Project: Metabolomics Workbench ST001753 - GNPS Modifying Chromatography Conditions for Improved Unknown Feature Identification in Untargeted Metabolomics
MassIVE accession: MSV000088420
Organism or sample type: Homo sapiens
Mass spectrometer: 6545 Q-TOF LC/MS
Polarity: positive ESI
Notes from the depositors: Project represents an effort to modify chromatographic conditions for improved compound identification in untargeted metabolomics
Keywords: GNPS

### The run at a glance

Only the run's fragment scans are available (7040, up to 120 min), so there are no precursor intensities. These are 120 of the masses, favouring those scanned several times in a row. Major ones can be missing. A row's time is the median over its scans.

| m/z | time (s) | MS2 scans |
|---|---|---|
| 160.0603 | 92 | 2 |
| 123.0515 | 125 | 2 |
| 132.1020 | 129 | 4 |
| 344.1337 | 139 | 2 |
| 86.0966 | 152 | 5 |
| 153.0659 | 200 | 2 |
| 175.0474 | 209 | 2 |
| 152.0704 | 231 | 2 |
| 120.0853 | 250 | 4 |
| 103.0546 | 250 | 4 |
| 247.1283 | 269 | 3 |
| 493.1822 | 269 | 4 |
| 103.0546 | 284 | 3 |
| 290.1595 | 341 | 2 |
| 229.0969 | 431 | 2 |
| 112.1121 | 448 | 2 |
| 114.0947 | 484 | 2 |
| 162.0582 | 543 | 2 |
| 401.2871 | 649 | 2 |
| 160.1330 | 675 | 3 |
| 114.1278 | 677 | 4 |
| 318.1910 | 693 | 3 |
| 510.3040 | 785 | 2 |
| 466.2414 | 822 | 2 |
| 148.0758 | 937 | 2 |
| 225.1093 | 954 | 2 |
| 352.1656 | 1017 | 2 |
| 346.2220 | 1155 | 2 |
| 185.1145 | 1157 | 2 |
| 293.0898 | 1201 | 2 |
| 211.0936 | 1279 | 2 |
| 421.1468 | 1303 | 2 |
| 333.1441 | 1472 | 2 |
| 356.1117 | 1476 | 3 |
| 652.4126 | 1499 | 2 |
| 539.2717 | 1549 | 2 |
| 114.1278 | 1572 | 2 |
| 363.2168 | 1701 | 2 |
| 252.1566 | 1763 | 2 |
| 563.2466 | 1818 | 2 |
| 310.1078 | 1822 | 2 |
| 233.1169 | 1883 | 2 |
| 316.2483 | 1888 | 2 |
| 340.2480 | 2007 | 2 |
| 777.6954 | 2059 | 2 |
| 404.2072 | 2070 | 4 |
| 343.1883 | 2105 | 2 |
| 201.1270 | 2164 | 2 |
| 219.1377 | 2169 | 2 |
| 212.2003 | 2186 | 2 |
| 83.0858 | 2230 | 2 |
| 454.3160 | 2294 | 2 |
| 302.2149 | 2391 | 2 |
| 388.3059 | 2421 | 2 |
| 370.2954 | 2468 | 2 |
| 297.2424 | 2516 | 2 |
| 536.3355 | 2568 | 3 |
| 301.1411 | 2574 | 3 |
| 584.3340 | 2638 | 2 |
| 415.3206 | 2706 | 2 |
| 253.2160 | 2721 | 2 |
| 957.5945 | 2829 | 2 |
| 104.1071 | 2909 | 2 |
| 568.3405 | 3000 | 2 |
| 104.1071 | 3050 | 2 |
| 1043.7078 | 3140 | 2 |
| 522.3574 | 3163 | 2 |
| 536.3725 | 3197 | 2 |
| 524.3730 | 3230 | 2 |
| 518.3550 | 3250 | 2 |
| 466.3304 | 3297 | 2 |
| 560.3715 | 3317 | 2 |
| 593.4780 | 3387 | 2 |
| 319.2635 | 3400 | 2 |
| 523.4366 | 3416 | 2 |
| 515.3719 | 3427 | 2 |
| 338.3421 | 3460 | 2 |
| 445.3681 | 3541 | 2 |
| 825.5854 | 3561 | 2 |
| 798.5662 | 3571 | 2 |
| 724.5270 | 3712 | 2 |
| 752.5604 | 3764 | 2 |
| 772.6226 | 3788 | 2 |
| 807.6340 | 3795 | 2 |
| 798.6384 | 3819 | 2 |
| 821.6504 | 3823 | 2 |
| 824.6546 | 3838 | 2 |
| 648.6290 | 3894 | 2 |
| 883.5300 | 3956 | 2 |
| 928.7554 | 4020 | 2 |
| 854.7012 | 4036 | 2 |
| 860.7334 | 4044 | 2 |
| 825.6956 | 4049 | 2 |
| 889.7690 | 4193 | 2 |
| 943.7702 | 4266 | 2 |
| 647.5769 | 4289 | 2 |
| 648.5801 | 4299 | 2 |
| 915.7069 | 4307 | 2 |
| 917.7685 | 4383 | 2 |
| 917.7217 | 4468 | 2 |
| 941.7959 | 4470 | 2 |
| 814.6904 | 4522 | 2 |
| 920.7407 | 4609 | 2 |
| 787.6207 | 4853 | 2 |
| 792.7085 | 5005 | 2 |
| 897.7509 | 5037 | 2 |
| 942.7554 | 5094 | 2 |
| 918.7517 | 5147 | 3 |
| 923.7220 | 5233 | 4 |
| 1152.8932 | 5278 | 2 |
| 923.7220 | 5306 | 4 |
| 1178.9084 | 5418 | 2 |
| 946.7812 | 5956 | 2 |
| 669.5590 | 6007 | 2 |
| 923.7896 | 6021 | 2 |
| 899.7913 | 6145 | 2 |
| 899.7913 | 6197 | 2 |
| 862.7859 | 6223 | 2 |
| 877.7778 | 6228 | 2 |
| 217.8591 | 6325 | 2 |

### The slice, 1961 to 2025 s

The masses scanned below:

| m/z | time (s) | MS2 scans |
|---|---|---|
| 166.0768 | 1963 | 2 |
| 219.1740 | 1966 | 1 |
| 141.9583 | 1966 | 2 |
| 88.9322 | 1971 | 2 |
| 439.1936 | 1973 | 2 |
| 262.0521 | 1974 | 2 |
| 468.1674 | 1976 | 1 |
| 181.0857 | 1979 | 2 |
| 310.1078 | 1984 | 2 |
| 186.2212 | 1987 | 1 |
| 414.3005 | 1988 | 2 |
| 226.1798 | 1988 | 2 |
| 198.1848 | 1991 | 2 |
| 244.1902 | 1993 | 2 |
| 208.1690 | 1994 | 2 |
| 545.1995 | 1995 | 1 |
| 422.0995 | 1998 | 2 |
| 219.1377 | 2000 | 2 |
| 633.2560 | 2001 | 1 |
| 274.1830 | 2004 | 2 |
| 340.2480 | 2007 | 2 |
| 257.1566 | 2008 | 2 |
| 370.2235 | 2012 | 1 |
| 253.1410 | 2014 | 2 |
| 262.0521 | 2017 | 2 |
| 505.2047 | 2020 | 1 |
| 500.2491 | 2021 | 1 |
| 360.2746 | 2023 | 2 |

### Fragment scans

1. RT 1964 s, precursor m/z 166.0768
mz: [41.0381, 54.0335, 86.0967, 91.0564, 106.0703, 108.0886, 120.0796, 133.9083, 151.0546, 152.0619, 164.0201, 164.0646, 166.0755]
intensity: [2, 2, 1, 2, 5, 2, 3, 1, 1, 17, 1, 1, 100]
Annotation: Small ions: 151.0546 C12H7+, 86.0967 C5H12N+.

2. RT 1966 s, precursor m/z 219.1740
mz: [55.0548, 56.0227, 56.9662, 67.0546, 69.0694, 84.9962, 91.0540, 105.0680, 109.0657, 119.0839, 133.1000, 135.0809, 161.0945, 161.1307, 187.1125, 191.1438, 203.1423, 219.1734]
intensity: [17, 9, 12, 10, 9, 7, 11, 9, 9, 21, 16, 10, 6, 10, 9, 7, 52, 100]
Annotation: Ion formula C15H23O+; adduct and structure open. Estimated probability 0.99.
Fragment ions: 219.1734 = C15H23O+ precursor; 203.1423 = C14H19O+; 135.0809 = C9H11O+; 133.1000 = C10H13+; 91.0540 = C7H7+; 69.0694 = C5H9+; 67.0546 = C5H7+; 55.0548 = C4H7+

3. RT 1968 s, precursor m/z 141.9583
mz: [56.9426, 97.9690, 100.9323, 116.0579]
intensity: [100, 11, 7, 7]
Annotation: Likely inorganic or metal-containing ion. Estimated probability 0.80.

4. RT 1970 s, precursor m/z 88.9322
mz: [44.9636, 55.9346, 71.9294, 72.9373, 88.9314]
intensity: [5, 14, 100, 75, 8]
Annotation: Likely inorganic or metal-containing ion. Estimated probability 0.80.

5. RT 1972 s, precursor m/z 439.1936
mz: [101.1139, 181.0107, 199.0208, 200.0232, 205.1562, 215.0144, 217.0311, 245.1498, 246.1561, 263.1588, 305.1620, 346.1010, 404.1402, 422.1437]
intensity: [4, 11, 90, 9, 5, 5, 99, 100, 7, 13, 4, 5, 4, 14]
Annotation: Ion C20H32NaO9+, likely [M+Na]+ of C20H32O9; structure open. Estimated probability 0.95.
Fragment ions: 245.1498 = C14H22NaO2+; 217.0311 = C6H10NaO7+; 205.1562 = C12H22NaO+; 199.0208 = C6H8NaO6+; 181.0107 = C6H6NaO5+

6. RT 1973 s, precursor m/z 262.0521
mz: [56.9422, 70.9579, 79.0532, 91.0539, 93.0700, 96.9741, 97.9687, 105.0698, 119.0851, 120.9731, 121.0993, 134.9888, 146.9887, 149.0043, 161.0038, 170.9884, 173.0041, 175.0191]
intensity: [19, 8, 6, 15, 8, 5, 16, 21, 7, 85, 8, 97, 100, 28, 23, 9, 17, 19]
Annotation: Reads as iron adduct ion (FeC12H16NO2+). Estimated probability 0.82.

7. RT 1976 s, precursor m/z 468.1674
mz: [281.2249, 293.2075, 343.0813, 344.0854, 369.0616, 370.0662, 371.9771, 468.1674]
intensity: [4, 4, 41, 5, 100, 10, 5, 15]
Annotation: Ion C21H27N5NaO4S+, likely [M+Na]+ of C21H27N5O4S; structure open. Estimated probability 0.88. Class: Benzene and substituted derivatives.
Fragment ions: 468.1674 = C21H27N5NaO4S+ precursor; 369.0616 = C15H14N4NaO4S+; 343.0813 = C14H16N4NaO3S+

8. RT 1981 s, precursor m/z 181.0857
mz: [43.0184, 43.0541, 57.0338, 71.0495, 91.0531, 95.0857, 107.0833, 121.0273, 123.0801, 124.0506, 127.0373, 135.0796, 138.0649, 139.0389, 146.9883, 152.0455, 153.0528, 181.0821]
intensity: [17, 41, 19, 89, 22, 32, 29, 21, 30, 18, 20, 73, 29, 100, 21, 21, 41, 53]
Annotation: Precursor loses C3H6 to 139.0389, CH2O2 to 135.0796, C3H2O3 to 95.0857. Small ions: 139.0389 C7H7O3+, 123.0801 C8H11O+, 95.0857 C7H11+, 71.0495 C4H7O+, 57.0338 C3H5O+, 43.0541 C3H7+, 43.0184 C2H3O+.

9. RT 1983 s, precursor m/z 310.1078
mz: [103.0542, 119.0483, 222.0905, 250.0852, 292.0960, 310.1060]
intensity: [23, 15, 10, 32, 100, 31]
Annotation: Tentatively O=C(O)CCc1nc(-c2ccc(O)cc2)c(-c2ccccc2)o1 or a related isomer (C18H15NO4, [M+H]+). Estimated probability 0.52. Class: Azoles.
Structure candidates for C18H15NO4 [M+H]+, most likely first: O=C(O)CCc1nc(-c2ccc(O)cc2)c(-c2ccccc2)o1 (0.32); O=C(O)CCc1nc(-c2ccccc2)c(-c2ccc(O)cc2)o1 (0.11); none of these (0.57)
Fragment ions: 310.1060 = C18H16NO4+ precursor; 292.0960 = C18H14NO3+; 250.0852 = C16H12NO2+; 222.0905 = C15H12NO+; 119.0483 = C8H7O+; 103.0542 = C8H7+

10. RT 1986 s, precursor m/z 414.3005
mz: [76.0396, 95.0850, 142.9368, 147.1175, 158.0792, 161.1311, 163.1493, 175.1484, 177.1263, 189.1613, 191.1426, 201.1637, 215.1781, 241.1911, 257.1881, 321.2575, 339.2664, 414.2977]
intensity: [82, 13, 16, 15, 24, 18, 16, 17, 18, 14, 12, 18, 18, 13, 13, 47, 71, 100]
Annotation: Ion formula C26H40NO3+; adduct and structure open. Estimated probability 1.00. Class: Steroids and steroid derivatives.
Fragment ions: 414.2977 = C26H40NO3+ precursor; 339.2664 = C24H35O+; 321.2575 = C24H33+; 215.1781 = C16H23+; 201.1637 = C15H21+; 191.1426 = C13H19O+; 177.1263 = C12H17O+; 175.1484 = C13H19+; 95.0850 = C7H11+; 76.0396 = C2H6NO2+

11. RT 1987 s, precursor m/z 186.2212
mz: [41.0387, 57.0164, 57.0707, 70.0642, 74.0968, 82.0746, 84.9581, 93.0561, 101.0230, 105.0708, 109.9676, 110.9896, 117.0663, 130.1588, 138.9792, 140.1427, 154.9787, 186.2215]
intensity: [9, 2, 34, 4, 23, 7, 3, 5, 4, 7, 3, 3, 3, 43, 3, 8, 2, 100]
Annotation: Ion formula probably C12H28N+. The call may need more than this one scan. Estimated probability 0.84.
Fragment ions: 186.2215 = C12H28N+ precursor; 130.1588 = C8H20N+; 74.0968 = C4H12N+; 57.0707 = C4H9+; 41.0387 = C3H5+

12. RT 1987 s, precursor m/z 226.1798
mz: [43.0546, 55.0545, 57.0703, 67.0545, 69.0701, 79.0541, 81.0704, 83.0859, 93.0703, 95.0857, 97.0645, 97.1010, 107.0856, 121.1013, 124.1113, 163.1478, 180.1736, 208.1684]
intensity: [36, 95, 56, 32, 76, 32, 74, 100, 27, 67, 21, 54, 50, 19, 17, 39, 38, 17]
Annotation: Ion formula C13H24NO2+; adduct and structure open. Estimated probability 1.00.
Fragment ions: 208.1684 = C13H22NO+; 180.1736 = C12H22N+; 163.1478 = C12H19+; 124.1113 = C8H14N+; 121.1013 = C9H13+; 107.0856 = C8H11+; 97.1010 = C7H13+; 97.0645 = C6H9O+; 95.0857 = C7H11+; 93.0703 = C7H9+; 83.0859 = C6H11+; 81.0704 = C6H9+; 79.0541 = C6H7+; 69.0701 = C5H9+; 67.0545 = C5H7+; 57.0703 = C4H9+; 55.0545 = C4H7+; 43.0546 = C3H7+

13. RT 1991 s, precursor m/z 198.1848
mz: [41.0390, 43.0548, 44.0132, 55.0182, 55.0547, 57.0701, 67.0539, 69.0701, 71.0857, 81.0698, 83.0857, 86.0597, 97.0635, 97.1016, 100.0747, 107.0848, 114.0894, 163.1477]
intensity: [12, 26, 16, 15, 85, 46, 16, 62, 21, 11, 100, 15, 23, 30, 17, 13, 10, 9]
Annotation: Ion formula C12H24NO+; adduct and structure open. Estimated probability 1.00.
Structure candidates for C12H23NO [M+H]+, most likely first: Azacyclotridecan-2-one, O=C1CCCCCCCCCCCN1 (0.37); none of these (0.63)
Fragment ions: 163.1477 = C12H19+; 107.0848 = C8H11+; 100.0747 = C5H10NO+; 97.1016 = C7H13+; 86.0597 = C4H8NO+; 83.0857 = C6H11+; 81.0698 = C6H9+; 71.0857 = C5H11+; 69.0701 = C5H9+; 67.0539 = C5H7+; 57.0701 = C4H9+; 55.0547 = C4H7+; 55.0182 = C3H3O+; 44.0132 = CH2NO+; 43.0548 = C3H7+; 41.0390 = C3H5+

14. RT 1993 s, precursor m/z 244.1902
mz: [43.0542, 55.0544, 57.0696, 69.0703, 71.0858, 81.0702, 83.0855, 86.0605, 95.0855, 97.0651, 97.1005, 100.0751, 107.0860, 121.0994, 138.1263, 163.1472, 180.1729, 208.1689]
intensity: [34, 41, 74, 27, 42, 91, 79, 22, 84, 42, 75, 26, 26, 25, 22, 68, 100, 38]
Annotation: Ion C13H26NO3+, likely [M+H]+ of C13H25NO3; structure open. Estimated probability 0.98. Class: Fatty Acyls.
Structure candidates for C13H25NO3 [M+H]+, most likely first: 13-amino-13-oxotridecanoic acid, NC(=O)CCCCCCCCCCCC(=O)O (in silico) (0.17); none of these (0.83)
Fragment ions: 208.1689 = C13H22NO+; 163.1472 = C12H19+; 107.0860 = C8H11+; 100.0751 = C5H10NO+; 97.1005 = C7H13+; 97.0651 = C6H9O+; 95.0855 = C7H11+; 86.0605 = C4H8NO+; 83.0855 = C6H11+; 81.0702 = C6H9+; 71.0858 = C5H11+; 69.0703 = C5H9+; 57.0696 = C4H9+; 55.0544 = C4H7+; 43.0542 = C3H7+

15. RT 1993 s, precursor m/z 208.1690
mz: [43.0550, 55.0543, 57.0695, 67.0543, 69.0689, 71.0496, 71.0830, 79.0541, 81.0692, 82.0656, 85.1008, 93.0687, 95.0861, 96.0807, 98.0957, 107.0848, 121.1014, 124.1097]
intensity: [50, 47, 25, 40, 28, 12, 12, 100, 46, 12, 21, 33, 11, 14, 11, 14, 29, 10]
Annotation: Elutes with scan 14, and together they fit one molecule, C13H25NO3, as [M+H]+ there and [M+H-2H2O]+ here. So this ion is probably C13H22NO+.
Fragment ions: 121.1014 = C9H13+; 107.0848 = C8H11+; 98.0957 = C6H12N+; 96.0807 = C6H10N+; 95.0861 = C7H11+; 93.0687 = C7H9+; 85.1008 = C6H13+; 82.0656 = C5H8N+; 81.0692 = C6H9+; 79.0541 = C6H7+; 71.0496 = C4H7O+; 69.0689 = C5H9+; 67.0543 = C5H7+; 57.0695 = C4H9+; 55.0543 = C4H7+; 43.0550 = C3H7+

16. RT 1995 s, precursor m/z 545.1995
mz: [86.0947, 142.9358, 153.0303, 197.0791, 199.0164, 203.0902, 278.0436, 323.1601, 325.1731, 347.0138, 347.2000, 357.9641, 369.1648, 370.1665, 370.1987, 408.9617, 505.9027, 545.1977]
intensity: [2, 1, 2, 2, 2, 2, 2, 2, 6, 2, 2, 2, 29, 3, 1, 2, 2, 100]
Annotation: Ion formula C26H34NaO11+; adduct and structure open. Estimated probability 0.96.
Fragment ions: 545.1977 = C26H34NaO11+ precursor; 369.1648 = C20H26NaO5+; 347.2000 = C24H27O2+; 323.1601 = C19H24NaO3+; 203.0902 = C9H15O5+; 153.0303 = C9H6NaO+

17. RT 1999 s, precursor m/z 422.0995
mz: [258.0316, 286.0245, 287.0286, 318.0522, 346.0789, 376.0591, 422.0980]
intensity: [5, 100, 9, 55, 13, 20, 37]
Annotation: [M+H]+ of C20H20ClNO7: O-Des[2-aminoethyl]-O-carboxymethyl dehydroamlodipine, CCOC(=O)c1c(COCC(=O)O)nc(C)c(C(=O)OC)c1-c1ccccc1Cl. Estimated probability 0.91. Class: Benzene and substituted derivatives.
Structure candidates for C20H20ClNO7 [M+H]+, most likely first: O-Des[2-aminoethyl]-O-carboxymethyl dehydroamlodipine, CCOC(=O)c1c(COCC(=O)O)nc(C)c(C(=O)OC)c1-c1ccccc1Cl (0.91); none of these (0.09)
Fragment ions: 422.0980 = C20H21ClNO7+ precursor; 376.0591 = C18H15ClNO6+; 318.0522 = C16H13ClNO4+; 286.0245 = C12H11ClO6+•; 258.0316 = C14H9ClNO2+

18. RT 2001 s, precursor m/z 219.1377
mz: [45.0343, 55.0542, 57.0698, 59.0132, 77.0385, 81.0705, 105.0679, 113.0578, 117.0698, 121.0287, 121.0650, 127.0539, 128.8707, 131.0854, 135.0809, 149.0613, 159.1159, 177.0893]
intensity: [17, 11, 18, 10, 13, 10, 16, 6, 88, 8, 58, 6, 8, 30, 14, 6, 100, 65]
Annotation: Ion formula C14H19O2+; adduct and structure open. Estimated probability 1.00.
Fragment ions: 159.1159 = C12H15+; 135.0809 = C9H11O+; 131.0854 = C10H11+; 121.0650 = C8H9O+; 121.0287 = C7H5O2+; 117.0698 = C9H9+; 81.0705 = C6H9+; 77.0385 = C6H5+; 59.0132 = C2H3O2+; 57.0698 = C4H9+; 55.0542 = C4H7+; 45.0343 = C2H5O+

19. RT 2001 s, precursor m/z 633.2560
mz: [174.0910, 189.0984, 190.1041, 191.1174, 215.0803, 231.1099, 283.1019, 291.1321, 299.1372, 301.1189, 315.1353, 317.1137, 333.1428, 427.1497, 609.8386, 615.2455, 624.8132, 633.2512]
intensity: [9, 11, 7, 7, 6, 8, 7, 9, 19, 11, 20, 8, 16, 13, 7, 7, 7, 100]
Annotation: Precursor loses H2O to 615.2455. Formula candidates: C33H37N4O9+, score 0.15.

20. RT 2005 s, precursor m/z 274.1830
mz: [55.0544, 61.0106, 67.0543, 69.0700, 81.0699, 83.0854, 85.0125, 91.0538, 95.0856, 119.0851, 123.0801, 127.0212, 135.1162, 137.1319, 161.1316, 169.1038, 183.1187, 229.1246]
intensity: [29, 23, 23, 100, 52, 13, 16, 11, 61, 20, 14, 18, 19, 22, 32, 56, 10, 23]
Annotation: Ion formula probably C14H28NO2S+. Estimated probability 0.76.
Fragment ions: 229.1246 = C12H21O2S+; 169.1038 = C10H17S+; 161.1316 = C12H17+; 137.1319 = C10H17+; 135.1162 = C10H15+; 127.0212 = C6H7OS+; 123.0801 = C8H11O+; 119.0851 = C9H11+; 95.0856 = C7H11+; 91.0538 = C7H7+; 83.0854 = C6H11+; 81.0699 = C6H9+; 69.0700 = C5H9+; 67.0543 = C5H7+; 61.0106 = C2H5S+; 55.0544 = C4H7+

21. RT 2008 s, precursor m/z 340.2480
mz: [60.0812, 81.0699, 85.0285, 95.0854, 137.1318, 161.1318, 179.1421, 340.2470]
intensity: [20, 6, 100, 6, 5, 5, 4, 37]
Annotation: acylcarnitine; CAR 12:2; C19H33NO4; [M+H]+.
Fragment ions: 340.2470 = C19H34NO4+ precursor; 179.1421 = C12H19O+; 161.1318 = C12H17+; 137.1318 = C10H17+; 95.0854 = C7H11+; 85.0285 = C4H5O2+; 81.0699 = C6H9+; 60.0812 = C3H10N+

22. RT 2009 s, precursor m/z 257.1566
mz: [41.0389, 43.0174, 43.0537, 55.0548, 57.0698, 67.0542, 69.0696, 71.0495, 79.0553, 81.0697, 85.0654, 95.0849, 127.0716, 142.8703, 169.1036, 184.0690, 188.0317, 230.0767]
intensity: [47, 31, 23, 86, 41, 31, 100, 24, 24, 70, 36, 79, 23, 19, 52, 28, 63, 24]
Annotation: Ion formula probably C14H25O2S+. This scan alone may not settle the call. Estimated probability 0.71.
Fragment ions: 169.1036 = C10H17S+; 95.0849 = C7H11+; 85.0654 = C5H9O+; 81.0697 = C6H9+; 71.0495 = C4H7O+; 69.0696 = C5H9+; 67.0542 = C5H7+; 57.0698 = C4H9+; 55.0548 = C4H7+; 43.0537 = C3H7+; 43.0174 = C2H3O+; 41.0389 = C3H5+

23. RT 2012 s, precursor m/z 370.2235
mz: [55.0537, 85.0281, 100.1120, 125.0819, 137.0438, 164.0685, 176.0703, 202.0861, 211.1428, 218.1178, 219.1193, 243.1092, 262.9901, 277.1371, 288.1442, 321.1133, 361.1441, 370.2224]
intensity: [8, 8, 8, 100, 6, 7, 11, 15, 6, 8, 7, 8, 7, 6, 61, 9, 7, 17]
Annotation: C20H27N5O2, [M+H]+: Cilostazol or an isomer (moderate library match). O=C1CCc2cc(OCCCCc3nnnn3C3CCCCC3)ccc2N1. Class: Organoheterocyclic compounds > Quinolines and derivatives.
Fragment ions: 370.2224 = C20H28N5O2+ precursor; 288.1442 = C14H18N5O2+; 218.1178 = C13H16NO2+; 202.0861 = C12H12NO2+; 176.0703 = C10H10NO2+; 125.0819 = C5H9N4+; 55.0537 = C4H7+

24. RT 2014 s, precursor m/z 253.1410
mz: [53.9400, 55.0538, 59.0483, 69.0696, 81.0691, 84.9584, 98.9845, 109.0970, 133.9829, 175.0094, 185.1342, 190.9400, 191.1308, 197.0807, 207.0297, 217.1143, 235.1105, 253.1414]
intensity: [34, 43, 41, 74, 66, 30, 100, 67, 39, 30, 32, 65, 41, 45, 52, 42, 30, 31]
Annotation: Ion formula probably C12H22NaO4+. Much of the strong signal is not assigned to this ion.

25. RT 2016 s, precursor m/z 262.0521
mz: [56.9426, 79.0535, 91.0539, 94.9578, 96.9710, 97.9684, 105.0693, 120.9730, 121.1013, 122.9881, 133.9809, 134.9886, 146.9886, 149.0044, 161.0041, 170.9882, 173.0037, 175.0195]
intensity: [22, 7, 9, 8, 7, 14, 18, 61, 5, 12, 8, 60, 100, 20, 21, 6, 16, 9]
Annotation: Reads as iron adduct ion (FeC12H16NO2+). Estimated probability 0.82.

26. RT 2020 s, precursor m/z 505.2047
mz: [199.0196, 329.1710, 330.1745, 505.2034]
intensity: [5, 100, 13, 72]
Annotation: Ion C24H34NaO10+, likely [M+Na]+ of C24H34O10; structure open. This ion alone may not settle the call. Estimated probability 0.92.
Fragment ions: 505.2034 = C24H34NaO10+ precursor; 329.1710 = C18H26NaO4+

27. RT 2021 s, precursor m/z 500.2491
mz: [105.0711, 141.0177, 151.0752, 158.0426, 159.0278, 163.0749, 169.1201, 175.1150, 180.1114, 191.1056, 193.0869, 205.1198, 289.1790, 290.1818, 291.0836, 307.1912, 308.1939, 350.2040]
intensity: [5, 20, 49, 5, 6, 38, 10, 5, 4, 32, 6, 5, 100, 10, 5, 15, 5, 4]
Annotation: Comes out with scan 26, and together they fit one molecule, C24H34O10, as [M+Na]+ there and [M+NH4]+ here. So this ion is probably C24H38NO10+.
Fragment ions: 307.1912 = C18H27O4+; 289.1790 = C18H25O3+; 191.1056 = C12H15O2+; 163.0749 = C10H11O2+; 159.0278 = C6H7O5+; 151.0752 = C9H11O2+; 141.0177 = C6H5O4+

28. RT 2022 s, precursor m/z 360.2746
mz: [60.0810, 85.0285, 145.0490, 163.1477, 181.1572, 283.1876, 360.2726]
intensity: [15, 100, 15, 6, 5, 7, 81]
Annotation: Fragments are those of a acylcarnitine. Mass fits CAR 12:0;O, C19H37NO5, as [M+H]+.
Fragment ions: 360.2726 = C19H38NO5+ precursor; 163.1477 = C12H19+; 145.0490 = C6H9O4+; 85.0285 = C4H5O2+; 60.0810 = C3H10N+

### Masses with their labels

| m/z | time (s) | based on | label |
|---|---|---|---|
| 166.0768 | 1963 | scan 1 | unknown |
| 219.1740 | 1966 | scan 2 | C15H23O+ |
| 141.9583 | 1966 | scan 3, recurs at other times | probably an inorganic or metal-containing ion (perhaps background, or a peak's tail) |
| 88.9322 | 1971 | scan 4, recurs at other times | probably an inorganic or metal-containing ion (perhaps background, or a peak's tail) |
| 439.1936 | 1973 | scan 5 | probably C20H32O9 [M+Na]+ |
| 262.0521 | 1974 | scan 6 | probably an iron adduct ion |
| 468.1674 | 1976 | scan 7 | probably C21H27N5O4S [M+Na]+ |
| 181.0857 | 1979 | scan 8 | unknown |
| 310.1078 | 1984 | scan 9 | tentatively O=C(O)CCc1nc(-c2ccc(O)cc2)c(-c2ccccc2)o1 or an isomer, C18H15NO4 [M+H]+ |
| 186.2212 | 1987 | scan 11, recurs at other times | tentatively C12H28N+ (perhaps background, or a peak's tail) |
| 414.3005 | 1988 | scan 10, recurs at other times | C26H40NO3+ (perhaps background, or a peak's tail) |
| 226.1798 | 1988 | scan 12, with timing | probably [M+H-H2O]+ of the molecule that gives 244.1902 (C13H25NO3) |
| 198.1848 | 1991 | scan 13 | C12H24NO+ |
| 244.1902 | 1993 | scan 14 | probably C13H25NO3 [M+H]+ |
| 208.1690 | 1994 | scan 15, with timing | probably [M+H-2H2O]+ of the molecule that gives 244.1902 (C13H25NO3) |
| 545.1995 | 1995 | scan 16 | C26H34NaO11+ |
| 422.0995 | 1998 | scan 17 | O-Des[2-aminoethyl]-O-carboxymethyl dehydroamlodipine, C20H20ClNO7 [M+H]+ |
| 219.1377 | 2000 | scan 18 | C14H19O2+ |
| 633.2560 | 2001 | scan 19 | unknown |
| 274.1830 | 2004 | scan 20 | tentatively C14H28NO2S+ |
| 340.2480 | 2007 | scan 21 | CAR 12:2, C19H33NO4 [M+H]+ |
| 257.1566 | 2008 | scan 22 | tentatively C14H25O2S+ |
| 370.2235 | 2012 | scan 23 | tentatively Cilostazol or an isomer, C20H27N5O2 [M+H]+ |
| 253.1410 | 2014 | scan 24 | tentatively C12H22NaO4+ (the spectrum may be mixed) |
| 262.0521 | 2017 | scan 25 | probably an iron adduct ion |
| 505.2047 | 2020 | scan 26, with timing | probably [M+Na]+ of the molecule that gives 500.2491 (C24H34O10) |
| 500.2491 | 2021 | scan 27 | probably C24H34O10 [M+NH4]+ |
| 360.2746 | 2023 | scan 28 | CAR 12:0;O, C19H37NO5 [M+H]+ |

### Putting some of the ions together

- At 1993 s, 3 masses probably come from one molecule, C13H25NO3: 244.1902 [M+H]+, 226.1798 [M+H-H2O]+ and 208.1690 [M+H-2H2O]+.
- At 2021 s, 2 masses probably come from one molecule, C24H34O10: 500.2491 [M+NH4]+ and 505.2047 [M+Na]+.